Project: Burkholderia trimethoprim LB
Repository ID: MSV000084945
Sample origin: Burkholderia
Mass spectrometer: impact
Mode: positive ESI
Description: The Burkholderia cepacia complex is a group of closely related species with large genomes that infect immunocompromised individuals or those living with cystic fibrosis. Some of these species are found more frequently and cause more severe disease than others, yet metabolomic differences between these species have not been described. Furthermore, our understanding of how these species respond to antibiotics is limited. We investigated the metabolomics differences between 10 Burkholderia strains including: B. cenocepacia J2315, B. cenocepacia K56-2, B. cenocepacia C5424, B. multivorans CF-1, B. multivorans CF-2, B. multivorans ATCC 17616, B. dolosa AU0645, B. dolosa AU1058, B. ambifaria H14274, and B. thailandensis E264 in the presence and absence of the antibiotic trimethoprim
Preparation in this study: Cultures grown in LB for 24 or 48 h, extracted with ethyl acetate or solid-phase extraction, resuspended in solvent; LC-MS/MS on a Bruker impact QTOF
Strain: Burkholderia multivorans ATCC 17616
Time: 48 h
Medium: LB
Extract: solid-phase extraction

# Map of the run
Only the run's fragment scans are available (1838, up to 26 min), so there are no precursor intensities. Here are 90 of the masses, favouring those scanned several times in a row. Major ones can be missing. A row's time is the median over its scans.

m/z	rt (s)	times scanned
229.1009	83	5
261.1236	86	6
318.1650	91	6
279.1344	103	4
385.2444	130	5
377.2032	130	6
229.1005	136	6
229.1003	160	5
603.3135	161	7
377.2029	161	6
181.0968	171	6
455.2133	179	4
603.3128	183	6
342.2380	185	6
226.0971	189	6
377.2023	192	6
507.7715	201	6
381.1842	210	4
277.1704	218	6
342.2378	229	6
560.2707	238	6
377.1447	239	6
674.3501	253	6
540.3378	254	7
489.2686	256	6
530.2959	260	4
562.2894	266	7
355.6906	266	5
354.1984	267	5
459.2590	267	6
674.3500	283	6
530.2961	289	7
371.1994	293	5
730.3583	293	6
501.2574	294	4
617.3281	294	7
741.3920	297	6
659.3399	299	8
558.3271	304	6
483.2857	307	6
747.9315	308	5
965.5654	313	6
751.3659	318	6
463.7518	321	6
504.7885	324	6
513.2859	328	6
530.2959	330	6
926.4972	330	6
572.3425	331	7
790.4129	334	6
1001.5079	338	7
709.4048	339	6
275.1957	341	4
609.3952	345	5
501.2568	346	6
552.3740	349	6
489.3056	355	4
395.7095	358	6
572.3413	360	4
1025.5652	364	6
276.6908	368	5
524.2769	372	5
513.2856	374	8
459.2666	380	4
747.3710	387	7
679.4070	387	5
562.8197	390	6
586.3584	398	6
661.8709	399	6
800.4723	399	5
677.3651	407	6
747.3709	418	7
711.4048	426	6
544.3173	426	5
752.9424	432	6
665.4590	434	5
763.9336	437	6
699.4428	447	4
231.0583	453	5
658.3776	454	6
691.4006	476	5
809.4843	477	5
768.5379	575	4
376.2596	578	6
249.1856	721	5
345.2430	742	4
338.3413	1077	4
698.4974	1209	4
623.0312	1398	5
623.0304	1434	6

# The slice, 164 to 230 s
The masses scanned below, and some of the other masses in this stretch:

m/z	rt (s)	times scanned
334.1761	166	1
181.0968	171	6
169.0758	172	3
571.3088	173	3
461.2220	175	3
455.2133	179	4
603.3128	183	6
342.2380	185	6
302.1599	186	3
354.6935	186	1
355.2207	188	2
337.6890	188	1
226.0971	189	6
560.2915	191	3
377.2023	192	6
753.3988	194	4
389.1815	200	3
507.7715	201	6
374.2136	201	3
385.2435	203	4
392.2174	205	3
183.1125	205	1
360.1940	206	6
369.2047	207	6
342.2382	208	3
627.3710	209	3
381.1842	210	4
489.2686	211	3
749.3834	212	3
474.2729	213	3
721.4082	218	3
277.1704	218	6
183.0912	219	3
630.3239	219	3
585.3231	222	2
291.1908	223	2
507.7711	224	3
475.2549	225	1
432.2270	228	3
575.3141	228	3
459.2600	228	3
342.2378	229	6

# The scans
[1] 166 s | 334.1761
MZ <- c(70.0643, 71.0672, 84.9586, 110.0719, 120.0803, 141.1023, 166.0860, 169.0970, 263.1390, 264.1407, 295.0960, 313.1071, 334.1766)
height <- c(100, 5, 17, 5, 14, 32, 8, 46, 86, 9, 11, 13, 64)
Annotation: [M+H]+ of C17H23N3O4; probably Ala-Pro-Phe, CC(N)C(=O)N1CCCC1C(=O)NC(Cc1ccccc1)C(=O)O or a near isomer. Confidence 0.73.
Annotated peaks: 70.0643 C4H8N+ | 110.0719 C5H8N3+ | 141.1023 C7H13N2O+ loss of C10H11NO3 | 166.0860 C9H12NO2+ loss of C8H12N2O2 | 169.0970 C8H13N2O2+ loss of C9H11NO2 | 263.1390 C14H19N2O3+ loss of C3H5NO | 334.1766 C17H24N3O4+ (precursor)

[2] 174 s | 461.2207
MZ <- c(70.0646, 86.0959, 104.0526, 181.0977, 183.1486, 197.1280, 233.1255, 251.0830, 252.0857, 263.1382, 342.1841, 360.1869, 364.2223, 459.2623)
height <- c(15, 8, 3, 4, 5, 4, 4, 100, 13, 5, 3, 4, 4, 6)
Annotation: Small ions: 86.0959 C5H12N+, 70.0646 C4H8N+.

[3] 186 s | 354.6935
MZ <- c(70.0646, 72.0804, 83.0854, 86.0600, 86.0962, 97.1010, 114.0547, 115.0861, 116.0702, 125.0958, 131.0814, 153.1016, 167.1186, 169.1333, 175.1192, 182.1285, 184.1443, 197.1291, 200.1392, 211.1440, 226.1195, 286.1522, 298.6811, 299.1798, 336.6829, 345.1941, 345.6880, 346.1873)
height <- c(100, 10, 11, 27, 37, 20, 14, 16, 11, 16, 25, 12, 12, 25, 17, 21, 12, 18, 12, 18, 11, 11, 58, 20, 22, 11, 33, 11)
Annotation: Neutral losses: H2O to 336.6829. Small ions: 116.0702 C5H10NO2+, 115.0861 C5H11N2O+, 97.1010 C7H13+, 86.0962 C5H12N+, 86.0600 C4H8NO+, 83.0854 C6H11+, 72.0804 C4H10N+, 70.0646 C4H8N+.

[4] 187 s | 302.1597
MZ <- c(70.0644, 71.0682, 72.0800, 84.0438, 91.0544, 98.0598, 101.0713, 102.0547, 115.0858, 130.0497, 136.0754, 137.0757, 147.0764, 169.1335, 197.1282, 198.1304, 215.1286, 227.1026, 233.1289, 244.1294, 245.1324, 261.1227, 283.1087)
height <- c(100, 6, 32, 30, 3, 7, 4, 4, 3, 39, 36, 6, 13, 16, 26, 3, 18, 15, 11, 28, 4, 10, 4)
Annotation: Small ions: 130.0497 C5H8NO3+, 72.0800 C4H10N+, 70.0644 C4H8N+.

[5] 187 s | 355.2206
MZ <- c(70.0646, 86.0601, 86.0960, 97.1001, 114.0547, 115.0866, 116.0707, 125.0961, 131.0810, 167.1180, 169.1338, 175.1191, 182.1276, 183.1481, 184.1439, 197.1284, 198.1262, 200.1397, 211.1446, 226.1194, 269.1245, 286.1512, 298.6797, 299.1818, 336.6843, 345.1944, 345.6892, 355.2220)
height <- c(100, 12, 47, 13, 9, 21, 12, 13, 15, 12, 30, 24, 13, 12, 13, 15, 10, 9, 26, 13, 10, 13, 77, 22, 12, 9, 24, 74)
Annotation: Small ions: 116.0707 C5H10NO2+, 115.0866 C5H11N2O+, 97.1001 C7H13+, 86.0960 C5H12N+, 86.0601 C4H8NO+, 70.0646 C4H8N+.

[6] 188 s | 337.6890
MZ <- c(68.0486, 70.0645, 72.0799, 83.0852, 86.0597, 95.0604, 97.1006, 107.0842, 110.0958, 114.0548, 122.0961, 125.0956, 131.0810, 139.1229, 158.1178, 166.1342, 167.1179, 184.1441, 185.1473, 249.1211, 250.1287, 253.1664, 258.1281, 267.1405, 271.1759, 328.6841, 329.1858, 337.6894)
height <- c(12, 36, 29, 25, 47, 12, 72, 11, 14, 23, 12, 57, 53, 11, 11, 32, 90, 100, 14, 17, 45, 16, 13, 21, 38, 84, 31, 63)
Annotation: Small ions: 114.0548 C5H8NO2+, 97.1006 C7H13+, 95.0604 C5H7N2+, 86.0597 C4H8NO+, 83.0852 C6H11+, 72.0799 C4H10N+, 70.0645 C4H8N+.

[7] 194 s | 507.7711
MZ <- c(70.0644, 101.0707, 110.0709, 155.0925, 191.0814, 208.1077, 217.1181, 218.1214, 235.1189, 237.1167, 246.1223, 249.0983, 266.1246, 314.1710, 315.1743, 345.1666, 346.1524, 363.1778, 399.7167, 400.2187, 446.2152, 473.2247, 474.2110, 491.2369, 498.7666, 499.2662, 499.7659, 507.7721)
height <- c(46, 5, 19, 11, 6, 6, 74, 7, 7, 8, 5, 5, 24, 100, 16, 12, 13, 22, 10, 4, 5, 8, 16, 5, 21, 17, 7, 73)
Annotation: Small ions: 101.0707 C4H9N2O+, 70.0644 C4H8N+.

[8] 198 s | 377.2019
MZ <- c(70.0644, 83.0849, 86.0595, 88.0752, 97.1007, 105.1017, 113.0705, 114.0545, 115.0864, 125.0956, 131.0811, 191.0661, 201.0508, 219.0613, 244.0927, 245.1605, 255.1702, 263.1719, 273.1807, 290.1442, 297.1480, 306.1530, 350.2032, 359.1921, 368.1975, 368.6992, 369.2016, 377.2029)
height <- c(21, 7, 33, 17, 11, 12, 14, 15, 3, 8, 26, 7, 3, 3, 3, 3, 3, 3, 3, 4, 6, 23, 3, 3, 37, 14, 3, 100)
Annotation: Small ions: 115.0864 C5H11N2O+, 105.1017 C4H13N2O+, 97.1007 C7H13+, 88.0752 C4H10NO+, 86.0595 C4H8NO+, 83.0849 C6H11+, 70.0644 C4H8N+.

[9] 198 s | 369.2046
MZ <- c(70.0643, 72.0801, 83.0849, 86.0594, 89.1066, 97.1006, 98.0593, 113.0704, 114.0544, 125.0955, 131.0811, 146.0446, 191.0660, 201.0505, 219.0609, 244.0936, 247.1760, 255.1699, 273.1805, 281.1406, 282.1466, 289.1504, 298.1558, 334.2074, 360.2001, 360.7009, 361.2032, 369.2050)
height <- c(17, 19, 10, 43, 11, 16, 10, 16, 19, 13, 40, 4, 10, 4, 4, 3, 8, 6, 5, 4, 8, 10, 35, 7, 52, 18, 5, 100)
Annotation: Small ions: 97.1006 C7H13+, 89.1066 C4H13N2+, 86.0594 C4H8NO+, 83.0849 C6H11+, 72.0801 C4H10N+, 70.0643 C4H8N+.

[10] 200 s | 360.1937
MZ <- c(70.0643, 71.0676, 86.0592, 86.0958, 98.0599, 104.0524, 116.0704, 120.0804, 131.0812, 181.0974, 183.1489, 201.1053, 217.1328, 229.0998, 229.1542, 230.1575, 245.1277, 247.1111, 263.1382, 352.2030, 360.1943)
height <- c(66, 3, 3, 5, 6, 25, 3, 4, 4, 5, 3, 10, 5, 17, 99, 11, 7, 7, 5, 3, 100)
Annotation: Likely formula C16H29N3O4S ([M+H]+, ion C16H30N3O4S+). Confidence 0.77.
Candidates for C16H29N3O4S [M+H]+, with the chance of each: Met-Pro-Ile, CCC(C)C(NC(=O)C1CCCN1C(=O)C(N)CCSC)C(=O)O (19%) | Met-Pro-Leu, CSCCC(N)C(=O)N1CCCC1C(=O)NC(CC(C)C)C(=O)O (8%) | Met-Ile-Pro, CCC(C)C(NC(=O)C(N)CCSC)C(=O)N1CCCC1C(=O)O (7%) | Met-Leu-Pro, CSCCC(N)C(=O)NC(CC(C)C)C(=O)N1CCCC1C(=O)O (3%) | none of these (63%)
Annotated peaks: 70.0643 C4H8N+ | 86.0958 C5H12N+ | 98.0599 C5H8NO+ | 104.0524 C4H10NS+ | 181.0974 C9H13N2O2+ loss of C7H17NO2S | 201.1053 C9H17N2OS+ loss of C7H13NO3 | 217.1328 C13H17N2O+ | 229.0998 C10H17N2O2S+ loss of C6H13NO2 | 229.1542 C11H21N2O3+ loss of C5H9NOS | 245.1277 C14H17N2O2+ | 247.1111 C10H19N2O3S+ loss of C6H11NO | 263.1382 C14H19N2O3+ | 360.1943 C16H30N3O4S+ (precursor)

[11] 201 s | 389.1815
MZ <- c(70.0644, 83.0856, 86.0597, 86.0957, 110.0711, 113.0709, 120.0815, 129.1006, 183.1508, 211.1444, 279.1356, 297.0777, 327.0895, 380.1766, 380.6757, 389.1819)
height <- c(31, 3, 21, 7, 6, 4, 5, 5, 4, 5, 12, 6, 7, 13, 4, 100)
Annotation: Small ions: 113.0709 C5H9N2O+, 86.0957 C5H12N+, 86.0597 C4H8NO+, 83.0856 C6H11+, 70.0644 C4H8N+.

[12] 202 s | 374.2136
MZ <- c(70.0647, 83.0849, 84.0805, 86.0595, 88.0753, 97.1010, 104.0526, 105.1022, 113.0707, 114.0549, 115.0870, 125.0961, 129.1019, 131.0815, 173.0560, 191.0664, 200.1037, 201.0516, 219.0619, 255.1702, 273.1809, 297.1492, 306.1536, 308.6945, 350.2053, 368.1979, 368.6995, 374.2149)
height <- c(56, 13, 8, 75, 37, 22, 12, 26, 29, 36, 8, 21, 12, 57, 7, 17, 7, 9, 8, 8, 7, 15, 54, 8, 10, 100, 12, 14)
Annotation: Small ions: 115.0870 C5H11N2O+, 114.0549 C5H8NO2+, 113.0707 C5H9N2O+, 105.1022 C4H13N2O+, 97.1010 C7H13+, 88.0753 C4H10NO+, 86.0595 C4H8NO+, 84.0805 C5H10N+, 83.0849 C6H11+, 70.0647 C4H8N+.

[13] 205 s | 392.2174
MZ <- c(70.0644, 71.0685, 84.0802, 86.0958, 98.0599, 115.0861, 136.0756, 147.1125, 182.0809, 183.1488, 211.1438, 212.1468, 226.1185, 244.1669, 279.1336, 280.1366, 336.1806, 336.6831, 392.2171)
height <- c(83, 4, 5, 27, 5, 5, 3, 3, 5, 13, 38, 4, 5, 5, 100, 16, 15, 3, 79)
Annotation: Tentatively Ile-Pro-Tyr, CCC(C)C(N)C(=O)N1CCCC1C(=O)NC(Cc1ccc(O)cc1)C(=O)O or a related isomer (C20H29N3O5, [M+H]+). Confidence 0.53.
Candidates for C20H29N3O5 [M+H]+, with the chance of each: Ile-Pro-Tyr, CCC(C)C(N)C(=O)N1CCCC1C(=O)NC(Cc1ccc(O)cc1)C(=O)O (29%) | Leu-Pro-Tyr, CC(C)CC(N)C(=O)N1CCCC1C(=O)NC(Cc1ccc(O)cc1)C(=O)O (15%) | none of these (56%)
Annotated peaks: 70.0644 C4H8N+ | 84.0802 C5H10N+ | 86.0958 C5H12N+ | 98.0599 C5H8NO+ | 115.0861 C5H11N2O+ | 182.0809 C9H12NO3+ | 226.1185 C10H16N3O3+ loss of C10H14O2 | 279.1336 C14H19N2O4+ loss of C6H11NO | 336.1806 C18H26NO5+ loss of C2H4N2 | 392.2171 C20H30N3O5+ (precursor)

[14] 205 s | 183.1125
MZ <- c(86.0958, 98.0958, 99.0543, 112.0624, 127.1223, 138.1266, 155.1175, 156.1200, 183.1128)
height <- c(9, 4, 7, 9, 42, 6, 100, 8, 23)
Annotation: Likely formula C9H14N2O2 ([M+H]+, ion C9H15N2O2+). Confidence 0.78.
Candidates for C9H14N2O2 [M+H]+, with the chance of each: Cyclo(dehydroala-Leu), C=C1NC(=O)C(CC(C)C)NC1=O (25%) | Brevibactin B, CC=C1NC(=O)C(C(C)C)NC1=O (4%) | none of these (71%)
Annotated peaks: 86.0958 C5H12N+ loss of C4H3NO2 | 98.0958 C6H12N+ loss of C3H3NO2 | 99.0543 C4H7N2O+ loss of C5H8O | 127.1223 C7H15N2+ loss of C2O2 | 155.1175 C8H15N2O+ loss of CO | 183.1128 C9H15N2O2+ (precursor)

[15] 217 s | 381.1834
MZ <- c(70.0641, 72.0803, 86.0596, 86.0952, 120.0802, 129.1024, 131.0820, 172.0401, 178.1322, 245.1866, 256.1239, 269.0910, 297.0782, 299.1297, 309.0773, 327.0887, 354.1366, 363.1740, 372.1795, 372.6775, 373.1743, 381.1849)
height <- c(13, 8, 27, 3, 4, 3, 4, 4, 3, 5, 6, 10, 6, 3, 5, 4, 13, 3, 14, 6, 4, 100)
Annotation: Neutral losses: H2O to 363.1740. Small ions: 86.0952 C5H12N+, 86.0596 C4H8NO+, 72.0803 C4H10N+, 70.0641 C4H8N+.

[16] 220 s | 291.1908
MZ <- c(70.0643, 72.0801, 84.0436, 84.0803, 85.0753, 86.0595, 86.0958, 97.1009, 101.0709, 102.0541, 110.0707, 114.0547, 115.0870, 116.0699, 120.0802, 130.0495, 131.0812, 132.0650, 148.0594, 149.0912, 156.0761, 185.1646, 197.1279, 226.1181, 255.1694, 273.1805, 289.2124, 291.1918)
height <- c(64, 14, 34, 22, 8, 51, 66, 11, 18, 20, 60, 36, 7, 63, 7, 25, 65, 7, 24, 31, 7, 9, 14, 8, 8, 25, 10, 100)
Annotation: Likely formula C13H26N2O5 ([M+H]+, ion C13H27N2O5+). Confidence 0.88.
Annotated peaks: 70.0643 C4H8N+ | 72.0801 C4H10N+ | 84.0436 C4H6NO+ | 84.0803 C5H10N+ | 85.0753 C4H9N2+ | 86.0595 C4H8NO+ | 86.0958 C5H12N+ | 97.1009 C7H13+ loss of C6H14N2O5 | 101.0709 C4H9N2O+ loss of C9H18O4 | 102.0541 C4H8NO2+ loss of C9H19NO3 | 114.0547 C5H8NO2+ loss of C8H19NO3 | 115.0870 C5H11N2O+ loss of C8H16O4 | 116.0699 C5H10NO2+ loss of C8H17NO3 | 130.0495 C5H8NO3+ loss of C8H19NO2 | 131.0812 C5H11N2O2+ loss of C8H16O3 | 132.0650 C5H10NO3+ loss of C8H17NO2 | 148.0594 C5H10NO4+ loss of C8H17NO | 149.0912 C5H13N2O3+ loss of C8H14O2 | 185.1646 C10H21N2O+ loss of C3H6O4 | 197.1279 C10H17N2O2+ | 255.1694 C13H23N2O3+ loss of 2 H2O | 273.1805 C13H25N2O4+ loss of H2O | 291.1918 C13H27N2O5+ (precursor)

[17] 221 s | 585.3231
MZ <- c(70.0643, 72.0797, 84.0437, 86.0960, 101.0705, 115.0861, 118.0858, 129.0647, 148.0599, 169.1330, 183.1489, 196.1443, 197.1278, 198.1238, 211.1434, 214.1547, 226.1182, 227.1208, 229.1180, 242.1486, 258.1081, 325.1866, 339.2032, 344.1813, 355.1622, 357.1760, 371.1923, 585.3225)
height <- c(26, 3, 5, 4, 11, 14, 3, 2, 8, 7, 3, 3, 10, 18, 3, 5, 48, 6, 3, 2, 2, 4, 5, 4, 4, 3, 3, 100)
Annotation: Tentatively CC(C)CC(NC(=O)C(CCC(N)=O)NC(=O)C1CCCN1C(=O)C(N)C(C)C)C(=O)NC(CCC(=O)O)C(=O)O or a related isomer (C26H44N6O9, [M+H]+). Confidence 0.52.
Candidates for C26H44N6O9 [M+H]+, with the chance of each: CC(C)CC(NC(=O)C(CCC(N)=O)NC(=O)C1CCCN1C(=O)C(N)C(C)C)C(=O)NC(CCC(=O)O)C(=O)O (13%) | none of these (87%)
Annotated peaks: 70.0643 C4H8N+ | 72.0797 C4H10N+ | 84.0437 C4H6NO+ | 86.0960 C5H12N+ | 101.0705 C4H9N2O+ | 115.0861 C5H11N2O+ | 118.0858 C5H12NO2+ | 129.0647 C5H9N2O2+ | 148.0599 C5H10NO4+ | 169.1330 C9H17N2O+ | 196.1443 C10H18N3O+ | 197.1278 C10H17N2O2+ | 198.1238 C9H16N3O2+ | 214.1547 C10H20N3O2+ | 226.1182 C10H16N3O3+ | 242.1486 C11H20N3O3+ | 258.1081 C10H16N3O5+ | 344.1813 C15H26N3O6+ | 355.1622 C15H23N4O6+ | 357.1760 C15H25N4O6+ | 371.1923 C16H27N4O6+ | 585.3225 C26H45N6O9+ (precursor)

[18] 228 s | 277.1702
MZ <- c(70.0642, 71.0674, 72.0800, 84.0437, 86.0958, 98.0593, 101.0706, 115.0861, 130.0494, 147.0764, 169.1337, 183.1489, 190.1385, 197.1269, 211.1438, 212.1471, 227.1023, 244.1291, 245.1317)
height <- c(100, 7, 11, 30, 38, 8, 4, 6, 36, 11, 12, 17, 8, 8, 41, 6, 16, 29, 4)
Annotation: Small ions: 115.0861 C5H11N2O+, 86.0958 C5H12N+, 72.0800 C4H10N+, 70.0642 C4H8N+.

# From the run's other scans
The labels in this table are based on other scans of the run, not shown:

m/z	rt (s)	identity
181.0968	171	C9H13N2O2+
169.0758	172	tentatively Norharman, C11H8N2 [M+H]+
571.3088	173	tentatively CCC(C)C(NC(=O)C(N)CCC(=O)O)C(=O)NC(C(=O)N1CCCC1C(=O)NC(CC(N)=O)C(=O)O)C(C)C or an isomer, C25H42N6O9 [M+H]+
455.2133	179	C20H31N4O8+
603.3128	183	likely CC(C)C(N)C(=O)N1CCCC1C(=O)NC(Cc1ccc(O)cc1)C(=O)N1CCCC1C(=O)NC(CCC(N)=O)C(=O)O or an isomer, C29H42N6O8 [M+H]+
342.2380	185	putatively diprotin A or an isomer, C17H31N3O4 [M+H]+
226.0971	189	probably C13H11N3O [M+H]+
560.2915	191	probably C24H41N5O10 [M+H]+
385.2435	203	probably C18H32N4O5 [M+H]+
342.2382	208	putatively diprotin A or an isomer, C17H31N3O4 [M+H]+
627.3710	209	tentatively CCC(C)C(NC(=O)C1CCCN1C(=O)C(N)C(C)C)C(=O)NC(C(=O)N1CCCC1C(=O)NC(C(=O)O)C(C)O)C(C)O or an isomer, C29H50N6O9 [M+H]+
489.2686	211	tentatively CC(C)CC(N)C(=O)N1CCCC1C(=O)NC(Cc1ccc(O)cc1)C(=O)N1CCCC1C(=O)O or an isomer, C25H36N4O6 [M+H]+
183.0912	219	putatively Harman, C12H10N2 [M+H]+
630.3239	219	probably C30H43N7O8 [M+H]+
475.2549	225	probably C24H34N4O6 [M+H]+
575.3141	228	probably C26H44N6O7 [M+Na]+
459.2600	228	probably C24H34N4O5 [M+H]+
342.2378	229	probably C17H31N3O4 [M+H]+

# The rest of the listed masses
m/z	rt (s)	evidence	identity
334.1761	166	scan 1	likely Ala-Pro-Phe or an isomer, C17H23N3O4 [M+H]+
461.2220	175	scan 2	unknown
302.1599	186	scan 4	unknown
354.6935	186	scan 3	unknown
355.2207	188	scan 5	unknown
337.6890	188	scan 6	unknown
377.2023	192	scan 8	unknown
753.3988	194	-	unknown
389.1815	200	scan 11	unknown
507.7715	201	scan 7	unknown
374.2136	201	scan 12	unknown
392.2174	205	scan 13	tentatively Ile-Pro-Tyr or an isomer, C20H29N3O5 [M+H]+
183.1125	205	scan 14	probably C9H14N2O2 [M+H]+
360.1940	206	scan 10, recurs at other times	probably C16H29N3O4S [M+H]+ (perhaps background, or a peak's tail)
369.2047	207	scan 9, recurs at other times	unknown (perhaps background, or a peak's tail)
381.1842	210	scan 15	unknown
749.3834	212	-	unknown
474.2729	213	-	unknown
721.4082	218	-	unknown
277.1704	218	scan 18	unknown
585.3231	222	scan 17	tentatively CC(C)CC(NC(=O)C(CCC(N)=O)NC(=O)C1CCCN1C(=O)C(N)C(C)C)C(=O)NC(CCC(=O)O)C(=O)O or an isomer, C26H44N6O9 [M+H]+
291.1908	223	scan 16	probably C13H26N2O5 [M+H]+
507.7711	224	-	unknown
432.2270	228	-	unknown